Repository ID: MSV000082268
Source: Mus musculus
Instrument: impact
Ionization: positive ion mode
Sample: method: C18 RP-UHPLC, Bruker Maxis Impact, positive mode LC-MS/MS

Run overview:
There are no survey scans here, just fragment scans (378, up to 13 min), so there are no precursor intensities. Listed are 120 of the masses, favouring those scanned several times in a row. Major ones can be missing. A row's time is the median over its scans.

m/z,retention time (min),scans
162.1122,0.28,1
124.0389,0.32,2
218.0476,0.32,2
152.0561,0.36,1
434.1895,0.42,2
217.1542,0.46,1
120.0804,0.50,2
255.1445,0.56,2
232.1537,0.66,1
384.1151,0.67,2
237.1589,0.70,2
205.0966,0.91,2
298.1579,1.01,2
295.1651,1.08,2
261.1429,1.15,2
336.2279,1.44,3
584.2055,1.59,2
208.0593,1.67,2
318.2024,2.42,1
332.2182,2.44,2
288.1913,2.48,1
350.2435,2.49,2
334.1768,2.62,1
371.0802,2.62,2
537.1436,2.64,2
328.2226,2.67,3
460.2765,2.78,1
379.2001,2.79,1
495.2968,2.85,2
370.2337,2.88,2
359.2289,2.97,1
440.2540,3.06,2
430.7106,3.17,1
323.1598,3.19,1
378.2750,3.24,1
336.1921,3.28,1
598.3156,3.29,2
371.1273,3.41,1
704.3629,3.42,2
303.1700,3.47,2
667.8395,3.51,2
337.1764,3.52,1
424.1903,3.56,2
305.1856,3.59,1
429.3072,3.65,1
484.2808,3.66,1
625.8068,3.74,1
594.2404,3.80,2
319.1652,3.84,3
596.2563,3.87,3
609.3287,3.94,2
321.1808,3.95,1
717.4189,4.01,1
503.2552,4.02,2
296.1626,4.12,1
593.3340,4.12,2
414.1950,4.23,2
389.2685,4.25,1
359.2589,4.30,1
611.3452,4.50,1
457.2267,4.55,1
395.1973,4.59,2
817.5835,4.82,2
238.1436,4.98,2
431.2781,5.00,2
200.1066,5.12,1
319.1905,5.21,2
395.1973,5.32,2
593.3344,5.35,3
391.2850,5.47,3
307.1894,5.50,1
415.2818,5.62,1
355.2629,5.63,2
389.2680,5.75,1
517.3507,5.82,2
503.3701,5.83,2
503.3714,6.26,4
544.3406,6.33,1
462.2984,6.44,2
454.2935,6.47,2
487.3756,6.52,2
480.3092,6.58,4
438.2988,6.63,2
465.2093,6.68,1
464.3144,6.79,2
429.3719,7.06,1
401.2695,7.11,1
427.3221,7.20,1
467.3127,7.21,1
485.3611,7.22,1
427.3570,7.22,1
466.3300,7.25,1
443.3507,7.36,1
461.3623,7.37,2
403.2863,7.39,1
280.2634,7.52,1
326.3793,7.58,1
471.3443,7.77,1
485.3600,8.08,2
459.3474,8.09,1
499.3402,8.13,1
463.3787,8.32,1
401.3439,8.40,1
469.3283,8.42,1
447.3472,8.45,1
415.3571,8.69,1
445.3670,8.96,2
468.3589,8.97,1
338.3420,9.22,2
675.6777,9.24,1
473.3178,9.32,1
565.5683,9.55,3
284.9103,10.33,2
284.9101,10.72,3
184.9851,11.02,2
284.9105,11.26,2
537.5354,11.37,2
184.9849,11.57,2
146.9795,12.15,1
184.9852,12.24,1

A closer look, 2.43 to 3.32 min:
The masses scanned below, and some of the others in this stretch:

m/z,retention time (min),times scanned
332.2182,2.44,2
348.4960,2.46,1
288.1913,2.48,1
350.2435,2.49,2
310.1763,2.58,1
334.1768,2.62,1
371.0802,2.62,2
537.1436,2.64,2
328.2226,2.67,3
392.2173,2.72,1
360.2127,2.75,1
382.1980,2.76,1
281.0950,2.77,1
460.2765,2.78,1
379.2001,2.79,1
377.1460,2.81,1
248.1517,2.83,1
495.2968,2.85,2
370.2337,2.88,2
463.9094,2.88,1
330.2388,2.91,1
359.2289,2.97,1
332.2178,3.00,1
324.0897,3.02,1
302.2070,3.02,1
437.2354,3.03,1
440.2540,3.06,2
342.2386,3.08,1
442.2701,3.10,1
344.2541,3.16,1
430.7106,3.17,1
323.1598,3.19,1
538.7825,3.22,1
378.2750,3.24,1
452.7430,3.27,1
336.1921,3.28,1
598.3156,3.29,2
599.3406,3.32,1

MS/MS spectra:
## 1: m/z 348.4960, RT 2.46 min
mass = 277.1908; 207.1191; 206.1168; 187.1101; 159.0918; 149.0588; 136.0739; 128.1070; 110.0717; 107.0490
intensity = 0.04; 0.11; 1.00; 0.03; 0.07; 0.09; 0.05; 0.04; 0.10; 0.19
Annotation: Fragments with one fitting formula: 107.0490 C7H7O+.

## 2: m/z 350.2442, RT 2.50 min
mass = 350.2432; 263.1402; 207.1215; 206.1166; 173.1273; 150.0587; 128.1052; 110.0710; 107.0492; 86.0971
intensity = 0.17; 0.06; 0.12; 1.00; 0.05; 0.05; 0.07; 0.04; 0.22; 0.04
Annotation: C19H32N3O3+; most likely C19H31N3O3 as [M+H]+. No structure assigned. Estimated probability 0.73.
Structure candidates for C19H31N3O3 [M+H]+, most likely first: CCC(=O)NCCCCNCCCNC(=O)CCc1ccc(O)cc1 (in silico) 17%; other 83%
Peak formulas, by exact mass: 86.0971 = C5H12N+; 107.0492 = C7H7O+; 110.0710 = C5H8N3+; 173.1273 = C8H17N2O2+; 206.1166 = C12H16NO2+; 350.2432 = C19H32N3O3+ (precursor)

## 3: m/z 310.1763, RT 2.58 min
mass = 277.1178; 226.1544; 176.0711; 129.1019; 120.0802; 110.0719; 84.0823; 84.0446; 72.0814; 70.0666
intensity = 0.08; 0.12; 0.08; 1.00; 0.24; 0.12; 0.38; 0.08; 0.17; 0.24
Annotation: Ion formula probably C15H24N3O4+. The call may need more than this one scan. Estimated probability 0.81.
Structure candidates for C15H23N3O4 [M+H]+, most likely first: Pro-Pro-Pro, O=C(O)C1CCCN1C(=O)C1CCCN1C(=O)C1CCCN1 47%; other 53%
Peak formulas, by exact mass: 72.0814 = C4H10N+; 84.0446 = C4H6NO+; 110.0719 = C5H8N3+; 120.0802 = C8H10N+; 129.1019 = C6H13N2O+; 176.0711 = C10H10NO2+; 226.1544 = C11H20N3O2+ (loss of C4H4O2)

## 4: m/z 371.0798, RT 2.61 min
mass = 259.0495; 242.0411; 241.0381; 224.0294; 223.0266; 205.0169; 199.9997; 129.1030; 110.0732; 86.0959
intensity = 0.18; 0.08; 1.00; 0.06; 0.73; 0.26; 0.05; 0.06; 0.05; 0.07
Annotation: Likely metal adduct ion. Estimated probability 0.79.

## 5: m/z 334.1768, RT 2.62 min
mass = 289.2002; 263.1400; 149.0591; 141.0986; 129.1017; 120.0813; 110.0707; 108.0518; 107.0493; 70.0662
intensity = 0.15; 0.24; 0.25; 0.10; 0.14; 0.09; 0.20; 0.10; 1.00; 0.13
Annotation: C17H24N3O4+; most likely C17H23N3O4 as [M+H]+. No structure assigned. This scan alone may not settle the call. Estimated probability 0.92.
Structure candidates for C17H23N3O4 [M+H]+, most likely first: Ala-Pro-Phe, CC(N)C(=O)N1CCCC1C(=O)NC(Cc1ccccc1)C(=O)O 45%; CNCC(=O)N1CCCC1C(=O)NC(Cc1ccccc1)C(=O)O (in silico) 3%; other 52%
Peak formulas, by exact mass: 107.0493 = C7H7O+; 110.0707 = C5H8N3+; 120.0813 = C8H10N+; 129.1017 = C6H13N2O+; 149.0591 = C9H9O2+; 263.1400 = C17H17N3+•

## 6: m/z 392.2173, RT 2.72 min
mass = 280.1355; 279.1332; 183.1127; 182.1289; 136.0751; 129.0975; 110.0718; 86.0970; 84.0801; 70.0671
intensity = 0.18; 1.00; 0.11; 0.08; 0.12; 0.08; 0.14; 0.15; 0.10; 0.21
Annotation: [M+H]+ of C20H29N3O5; a weak lead is Ile-Pro-Tyr, CCC(C)C(N)C(=O)N1CCCC1C(=O)NC(Cc1ccc(O)cc1)C(=O)O or something close to it. Estimated probability 0.51.
Peak formulas, by exact mass: 84.0801 = C5H10N+; 86.0970 = C5H12N+; 110.0718 = C5H8N3+; 136.0751 = C8H10NO+; 182.1289 = C9H16N3O+; 183.1127 = C9H15N2O2+; 279.1332 = C14H19N2O4+

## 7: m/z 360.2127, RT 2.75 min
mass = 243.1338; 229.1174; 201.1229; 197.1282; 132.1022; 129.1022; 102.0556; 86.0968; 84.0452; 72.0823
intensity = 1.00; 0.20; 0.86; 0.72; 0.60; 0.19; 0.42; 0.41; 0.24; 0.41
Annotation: C16H30N3O6+; most likely C16H29N3O6 as [M+H]+. No structure assigned. Estimated probability 0.98.
Structure candidates for C16H29N3O6 [M+H]+, most likely first: Val-Glu-Leu, CC(C)CC(NC(=O)C(CCC(=O)O)NC(=O)C(N)C(C)C)C(=O)O 11%; Glu-Leu-Val, CC(C)CC(NC(=O)C(N)CCC(=O)O)C(=O)NC(C(=O)O)C(C)C 6%; Val-Glu-Ile, CCC(C)C(NC(=O)C(CCC(=O)O)NC(=O)C(N)C(C)C)C(=O)O 6%; Glu-Val-Leu, CC(C)CC(NC(=O)C(NC(=O)C(N)CCC(=O)O)C(C)C)C(=O)O 4%; Glu-Ile-Val, CCC(C)C(NC(=O)C(N)CCC(=O)O)C(=O)NC(C(=O)O)C(C)C 3%; other 70%
Peak formulas, by exact mass: 84.0452 = C4H6NO+; 86.0968 = C5H12N+; 102.0556 = C4H8NO2+; 129.1022 = C6H13N2O+; 132.1022 = C6H14NO2+; 197.1282 = C10H17N2O2+; 201.1229 = C9H17N2O3+; 229.1174 = C10H17N2O4+; 243.1338 = C11H19N2O4+

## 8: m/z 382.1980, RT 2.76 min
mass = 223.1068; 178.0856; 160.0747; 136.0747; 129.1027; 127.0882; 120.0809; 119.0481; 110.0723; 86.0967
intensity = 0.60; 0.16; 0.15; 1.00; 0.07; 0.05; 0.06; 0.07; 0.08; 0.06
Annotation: [M+H]+ of C18H27N3O6; a weak lead is Ser-Tyr-Ile, CCC(C)C(NC(=O)C(Cc1ccc(O)cc1)NC(=O)C(N)CO)C(=O)O or something close to it. Estimated probability 0.51.
Structure candidates for C18H27N3O6 [M+H]+, most likely first: Ser-Tyr-Ile, CCC(C)C(NC(=O)C(Cc1ccc(O)cc1)NC(=O)C(N)CO)C(=O)O 17%; Ser-Tyr-Leu, CC(C)CC(NC(=O)C(Cc1ccc(O)cc1)NC(=O)C(N)CO)C(=O)O 13%; other 70%
Peak formulas, by exact mass: 86.0967 = C5H12N+; 119.0481 = C8H7O+; 120.0809 = C8H10N+; 129.1027 = C6H13N2O+; 136.0747 = C8H10NO+; 160.0747 = C10H10NO+; 178.0856 = C10H12NO2+; 223.1068 = C11H15N2O3+

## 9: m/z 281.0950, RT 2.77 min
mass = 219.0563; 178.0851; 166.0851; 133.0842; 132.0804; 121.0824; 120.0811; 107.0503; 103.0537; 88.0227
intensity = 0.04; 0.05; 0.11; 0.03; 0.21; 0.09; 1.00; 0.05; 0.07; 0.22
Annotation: Likely 3-phenyl-2-(1,3-thiazolidine-4-carbonylamino)propanoic acid, O=C(O)C(Cc1ccccc1)NC(=O)C1CSCN1 or a close isomer (C13H16N2O3S, [M+H]+). Estimated probability 0.72. Class: Carboxylic acids and derivatives.
Peak formulas, by exact mass: 103.0537 = C8H7+; 120.0811 = C8H10N+; 132.0804 = C9H10N+; 166.0851 = C9H12NO2+; 178.0851 = C10H12NO2+

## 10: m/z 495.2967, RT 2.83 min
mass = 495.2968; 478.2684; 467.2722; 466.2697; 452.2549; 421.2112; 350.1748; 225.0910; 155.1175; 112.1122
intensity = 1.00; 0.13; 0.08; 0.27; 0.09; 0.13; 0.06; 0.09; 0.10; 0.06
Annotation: C28H39N4O4+; most likely C28H38N4O4 as [M+H]+. No structure assigned. Estimated probability 0.76. Class: Macrolactams.
Structure candidates for C28H38N4O4 [M+H]+, most likely first: O=C1CC2NCCCNCCCCN(CCCN1)C(=O)CCc1ccc(O)c(c1)Oc1ccc2cc1 (in silico) 17%; other 83%
Peak formulas, by exact mass: 112.1122 = C7H14N+; 155.1175 = C8H15N2O+; 225.0910 = C15H13O2+; 350.1748 = C22H24NO3+; 421.2112 = C25H29N2O4+ (loss of C3H10N2); 452.2549 = C26H34N3O4+ (loss of C2H5N); 466.2697 = C27H36N3O4+ (loss of CH3N); 478.2684 = C28H36N3O4+ (loss of NH3); 495.2968 = C28H39N4O4+ (precursor)

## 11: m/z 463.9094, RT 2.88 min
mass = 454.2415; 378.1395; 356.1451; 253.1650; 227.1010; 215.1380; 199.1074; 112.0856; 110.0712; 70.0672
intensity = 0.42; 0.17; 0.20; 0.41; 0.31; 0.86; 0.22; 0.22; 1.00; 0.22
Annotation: Fragments with one fitting formula: 110.0712 C5H8N3+. Possible markers: 110.0712 (histidine immonium).

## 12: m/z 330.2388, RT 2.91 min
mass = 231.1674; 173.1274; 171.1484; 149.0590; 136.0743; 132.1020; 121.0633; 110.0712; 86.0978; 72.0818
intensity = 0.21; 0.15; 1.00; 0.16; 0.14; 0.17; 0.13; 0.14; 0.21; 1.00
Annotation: C16H32N3O4+; most likely C16H31N3O4 as [M+H]+. No structure assigned. This scan alone may not settle the call. Estimated probability 0.87.
Peak formulas, by exact mass: 110.0712 = C5H8N3+; 121.0633 = C6H7N3+•; 132.1020 = C6H14NO2+; 149.0590 = C9H9O2+; 171.1484 = C9H19N2O+; 173.1274 = C8H17N2O2+

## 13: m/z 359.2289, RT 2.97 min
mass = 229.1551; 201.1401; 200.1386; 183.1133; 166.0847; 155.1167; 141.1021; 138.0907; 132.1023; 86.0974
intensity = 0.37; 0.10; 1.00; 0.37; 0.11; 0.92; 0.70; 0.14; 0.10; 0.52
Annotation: C16H31N4O5+; most likely C16H30N4O5 as [M+H]+. No structure assigned. Estimated probability 0.97. Class: Polypeptides.
Peak formulas, by exact mass: 132.1023 = C6H14NO2+; 138.0907 = C8H12NO+; 141.1021 = C7H13N2O+; 155.1167 = C8H15N2O+; 166.0847 = C7H10N4O+•; 183.1133 = C9H15N2O2+; 200.1386 = C9H18N3O2+; 229.1551 = C11H21N2O3+

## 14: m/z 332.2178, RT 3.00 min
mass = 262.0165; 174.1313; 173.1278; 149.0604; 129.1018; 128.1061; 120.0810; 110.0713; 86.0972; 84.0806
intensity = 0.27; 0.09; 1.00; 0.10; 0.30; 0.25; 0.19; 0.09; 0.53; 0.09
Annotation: Ion formula probably C15H30N3O5+. This scan alone may not settle the call. Estimated probability 0.80.
Structure candidates for C15H29N3O5 [M+H]+, most likely first: Ser-Ile-Ile, CCC(C)C(NC(=O)C(NC(=O)C(N)CO)C(C)CC)C(=O)O 24%; Ser-Ile-Leu, CCC(C)C(NC(=O)C(N)CO)C(=O)NC(CC(C)C)C(=O)O 7%; Ser-Leu-Leu, CC(C)CC(NC(=O)C(CC(C)C)NC(=O)C(N)CO)C(=O)O 7%; Thr-Val-Leu, CC(C)CC(NC(=O)C(NC(=O)C(N)C(C)O)C(C)C)C(=O)O 6%; Ser-Leu-Ile, CCC(C)C(NC(=O)C(CC(C)C)NC(=O)C(N)CO)C(=O)O 5%; other 51%
Peak formulas, by exact mass: 84.0806 = C5H10N+; 86.0972 = C5H12N+; 110.0713 = C5H8N3+; 120.0810 = C8H10N+; 128.1061 = C7H14NO+; 129.1018 = C6H13N2O+; 173.1278 = C8H17N2O2+

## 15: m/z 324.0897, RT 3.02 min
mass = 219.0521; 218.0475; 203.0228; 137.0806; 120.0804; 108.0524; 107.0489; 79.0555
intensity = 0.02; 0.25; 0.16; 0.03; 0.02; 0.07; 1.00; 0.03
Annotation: Ion formula probably C15H18NO5S+. Estimated probability 0.77.
Peak formulas, by exact mass: 107.0489 = C7H7O+; 218.0475 = C8H12NO4S+

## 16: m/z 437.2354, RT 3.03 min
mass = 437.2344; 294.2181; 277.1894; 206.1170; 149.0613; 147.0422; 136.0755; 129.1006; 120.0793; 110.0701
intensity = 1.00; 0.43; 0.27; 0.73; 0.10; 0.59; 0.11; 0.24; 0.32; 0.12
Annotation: Fragments with one fitting formula: 136.0755 C8H10NO+. Possible markers: 136.0755 (tyrosine immonium).

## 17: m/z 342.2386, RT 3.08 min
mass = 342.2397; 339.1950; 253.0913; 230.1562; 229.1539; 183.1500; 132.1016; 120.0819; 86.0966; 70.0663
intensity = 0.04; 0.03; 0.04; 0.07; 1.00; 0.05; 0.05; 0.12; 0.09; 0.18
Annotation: C17H32N3O4+; most likely C17H31N3O4 as [M+H]+. No structure assigned. This scan alone may not settle the call. Estimated probability 0.92.
Peak formulas, by exact mass: 86.0966 = C5H12N+; 132.1016 = C6H14NO2+; 229.1539 = C11H21N2O3+; 342.2397 = C17H32N3O4+ (precursor)

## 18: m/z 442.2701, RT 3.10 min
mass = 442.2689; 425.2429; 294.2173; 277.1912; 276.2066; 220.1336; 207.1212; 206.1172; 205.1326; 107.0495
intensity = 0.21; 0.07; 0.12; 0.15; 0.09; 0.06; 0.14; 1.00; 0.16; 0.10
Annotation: C25H36N3O4+; most likely C25H35N3O4 as [M+H]+. No structure assigned. Estimated probability 0.87. Class: Phenols.
Structure candidates for C25H35N3O4 [M+H]+, most likely first: NCCCCN(CCCNC(=O)CCc1ccc(O)cc1)C(=O)CCc1ccc(O)cc1 (in silico) 11%; O=C(CCc1ccc(O)cc1)NCCCCNCCCNC(=O)CCc1ccc(O)cc1 (in silico) 5%; other 84%
Peak formulas, by exact mass: 107.0495 = C7H7O+; 205.1326 = C12H17N2O+; 206.1172 = C12H16NO2+; 220.1336 = C13H18NO2+; 276.2066 = C16H26N3O+; 277.1912 = C16H25N2O2+; 294.2173 = C16H28N3O2+; 425.2429 = C25H33N2O4+ (loss of NH3); 442.2689 = C25H36N3O4+ (precursor)

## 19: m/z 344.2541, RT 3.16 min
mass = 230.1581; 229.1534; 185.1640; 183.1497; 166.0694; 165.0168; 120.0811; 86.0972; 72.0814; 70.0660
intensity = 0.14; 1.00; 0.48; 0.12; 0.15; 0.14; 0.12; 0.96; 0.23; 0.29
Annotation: C17H34N3O4+; most likely C17H33N3O4 as [M+H]+. No structure assigned. This scan alone may not settle the call. Estimated probability 0.71.
Structure candidates for C17H33N3O4 [M+H]+, most likely first: Leu-Val-Ile, CCC(C)C(NC(=O)C(NC(=O)C(N)CC(C)C)C(C)C)C(=O)O 15%; Ile-Val-Leu, CCC(C)C(N)C(=O)NC(C(=O)NC(CC(C)C)C(=O)O)C(C)C 5%; Leu-Val-Leu, CC(C)CC(N)C(=O)NC(C(=O)NC(CC(C)C)C(=O)O)C(C)C 4%; Val-Ile-Ile, CCC(C)C(NC(=O)C(NC(=O)C(N)C(C)C)C(C)CC)C(=O)O 4%; other 72%
Peak formulas, by exact mass: 72.0814 = C4H10N+; 86.0972 = C5H12N+; 120.0811 = C8H10N+; 183.1497 = C10H19N2O+; 185.1640 = C10H21N2O+; 229.1534 = C11H21N2O3+

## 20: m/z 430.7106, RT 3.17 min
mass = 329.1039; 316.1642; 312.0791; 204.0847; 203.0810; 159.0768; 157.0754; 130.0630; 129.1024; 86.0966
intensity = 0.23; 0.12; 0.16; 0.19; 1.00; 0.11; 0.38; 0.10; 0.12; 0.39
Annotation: Fragments with one fitting formula: 157.0754 C10H9N2+, 129.1024 C6H13N2O+, 86.0966 C5H12N+. Possible markers: 86.0966 (leucine or isoleucine immonium).

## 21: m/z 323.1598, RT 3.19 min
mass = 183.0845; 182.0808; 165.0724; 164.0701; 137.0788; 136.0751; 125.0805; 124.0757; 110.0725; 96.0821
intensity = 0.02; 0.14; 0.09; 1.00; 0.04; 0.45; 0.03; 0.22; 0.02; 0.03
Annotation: Ion formula probably C16H23N2O5+. Estimated probability 0.51.
Peak formulas, by exact mass: 124.0757 = C7H10NO+; 136.0751 = C8H10NO+; 164.0701 = C9H10NO2+; 182.0808 = C9H12NO3+

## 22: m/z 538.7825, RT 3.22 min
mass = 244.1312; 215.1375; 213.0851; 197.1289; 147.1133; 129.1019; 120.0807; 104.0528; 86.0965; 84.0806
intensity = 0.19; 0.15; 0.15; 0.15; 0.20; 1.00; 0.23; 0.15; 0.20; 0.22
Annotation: Fragments with one fitting formula: 129.1019 C6H13N2O+, 120.0807 C8H10N+, 86.0965 C5H12N+, 84.0806 C5H10N+. Possible markers: 120.0807 (phenylalanine immonium), 86.0965 (leucine or isoleucine immonium), 84.0806 (lysine or pipecolate immonium).

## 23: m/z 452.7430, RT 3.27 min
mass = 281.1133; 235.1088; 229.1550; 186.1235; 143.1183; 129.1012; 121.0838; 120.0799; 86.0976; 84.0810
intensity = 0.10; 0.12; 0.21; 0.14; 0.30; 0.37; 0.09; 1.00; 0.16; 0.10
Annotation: Fragments with one fitting formula: 143.1183 C7H15N2O+, 120.0799 C8H10N+, 84.0810 C5H10N+. Possible markers: 120.0799 (phenylalanine immonium).

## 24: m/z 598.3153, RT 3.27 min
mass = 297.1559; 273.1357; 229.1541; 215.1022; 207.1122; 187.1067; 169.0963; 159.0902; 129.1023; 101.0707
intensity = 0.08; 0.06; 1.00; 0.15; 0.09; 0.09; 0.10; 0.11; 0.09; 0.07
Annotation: Fragments with one fitting formula: 129.1023 C6H13N2O+, 101.0707 C4H9N2O+.

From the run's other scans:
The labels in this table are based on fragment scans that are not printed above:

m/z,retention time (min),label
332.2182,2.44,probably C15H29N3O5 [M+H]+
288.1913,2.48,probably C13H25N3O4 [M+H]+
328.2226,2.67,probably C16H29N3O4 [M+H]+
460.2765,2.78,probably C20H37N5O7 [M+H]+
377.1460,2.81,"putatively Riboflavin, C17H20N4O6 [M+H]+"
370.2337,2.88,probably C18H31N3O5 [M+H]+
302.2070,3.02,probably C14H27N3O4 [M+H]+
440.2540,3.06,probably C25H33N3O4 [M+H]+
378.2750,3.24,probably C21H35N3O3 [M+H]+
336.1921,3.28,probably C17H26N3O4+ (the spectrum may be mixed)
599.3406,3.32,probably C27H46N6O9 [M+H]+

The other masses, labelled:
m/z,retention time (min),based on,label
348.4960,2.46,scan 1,not assigned
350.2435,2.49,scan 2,probably C19H31N3O3 [M+H]+
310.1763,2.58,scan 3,tentatively C15H24N3O4+
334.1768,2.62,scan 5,probably C17H23N3O4 [M+H]+
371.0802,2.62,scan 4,probably a metal adduct ion
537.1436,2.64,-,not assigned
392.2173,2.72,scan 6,"tentatively Ile-Pro-Tyr or an isomer, C20H29N3O5 [M+H]+"
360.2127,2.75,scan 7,probably C16H29N3O6 [M+H]+
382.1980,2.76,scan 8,"tentatively Ser-Tyr-Ile or an isomer, C18H27N3O6 [M+H]+"
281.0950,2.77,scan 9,"likely 3-phenyl-2-(1,3-thiazolidine-4-carbonylamino)propanoic acid or an isomer, C13H16N2O3S [M+H]+"
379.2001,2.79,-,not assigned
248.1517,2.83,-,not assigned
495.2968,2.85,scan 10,probably C28H38N4O4 [M+H]+
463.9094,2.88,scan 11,not assigned
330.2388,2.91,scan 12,probably C16H31N3O4 [M+H]+
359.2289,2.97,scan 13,probably C16H30N4O5 [M+H]+
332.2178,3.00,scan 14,tentatively C15H30N3O5+
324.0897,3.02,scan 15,tentatively C15H18NO5S+
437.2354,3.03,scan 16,not assigned
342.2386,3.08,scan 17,probably C17H31N3O4 [M+H]+
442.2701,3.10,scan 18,probably C25H35N3O4 [M+H]+
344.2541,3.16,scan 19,probably C17H33N3O4 [M+H]+
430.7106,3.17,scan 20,not assigned
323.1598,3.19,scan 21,tentatively C16H23N2O5+
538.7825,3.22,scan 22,not assigned
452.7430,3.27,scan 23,not assigned
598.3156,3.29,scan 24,not assigned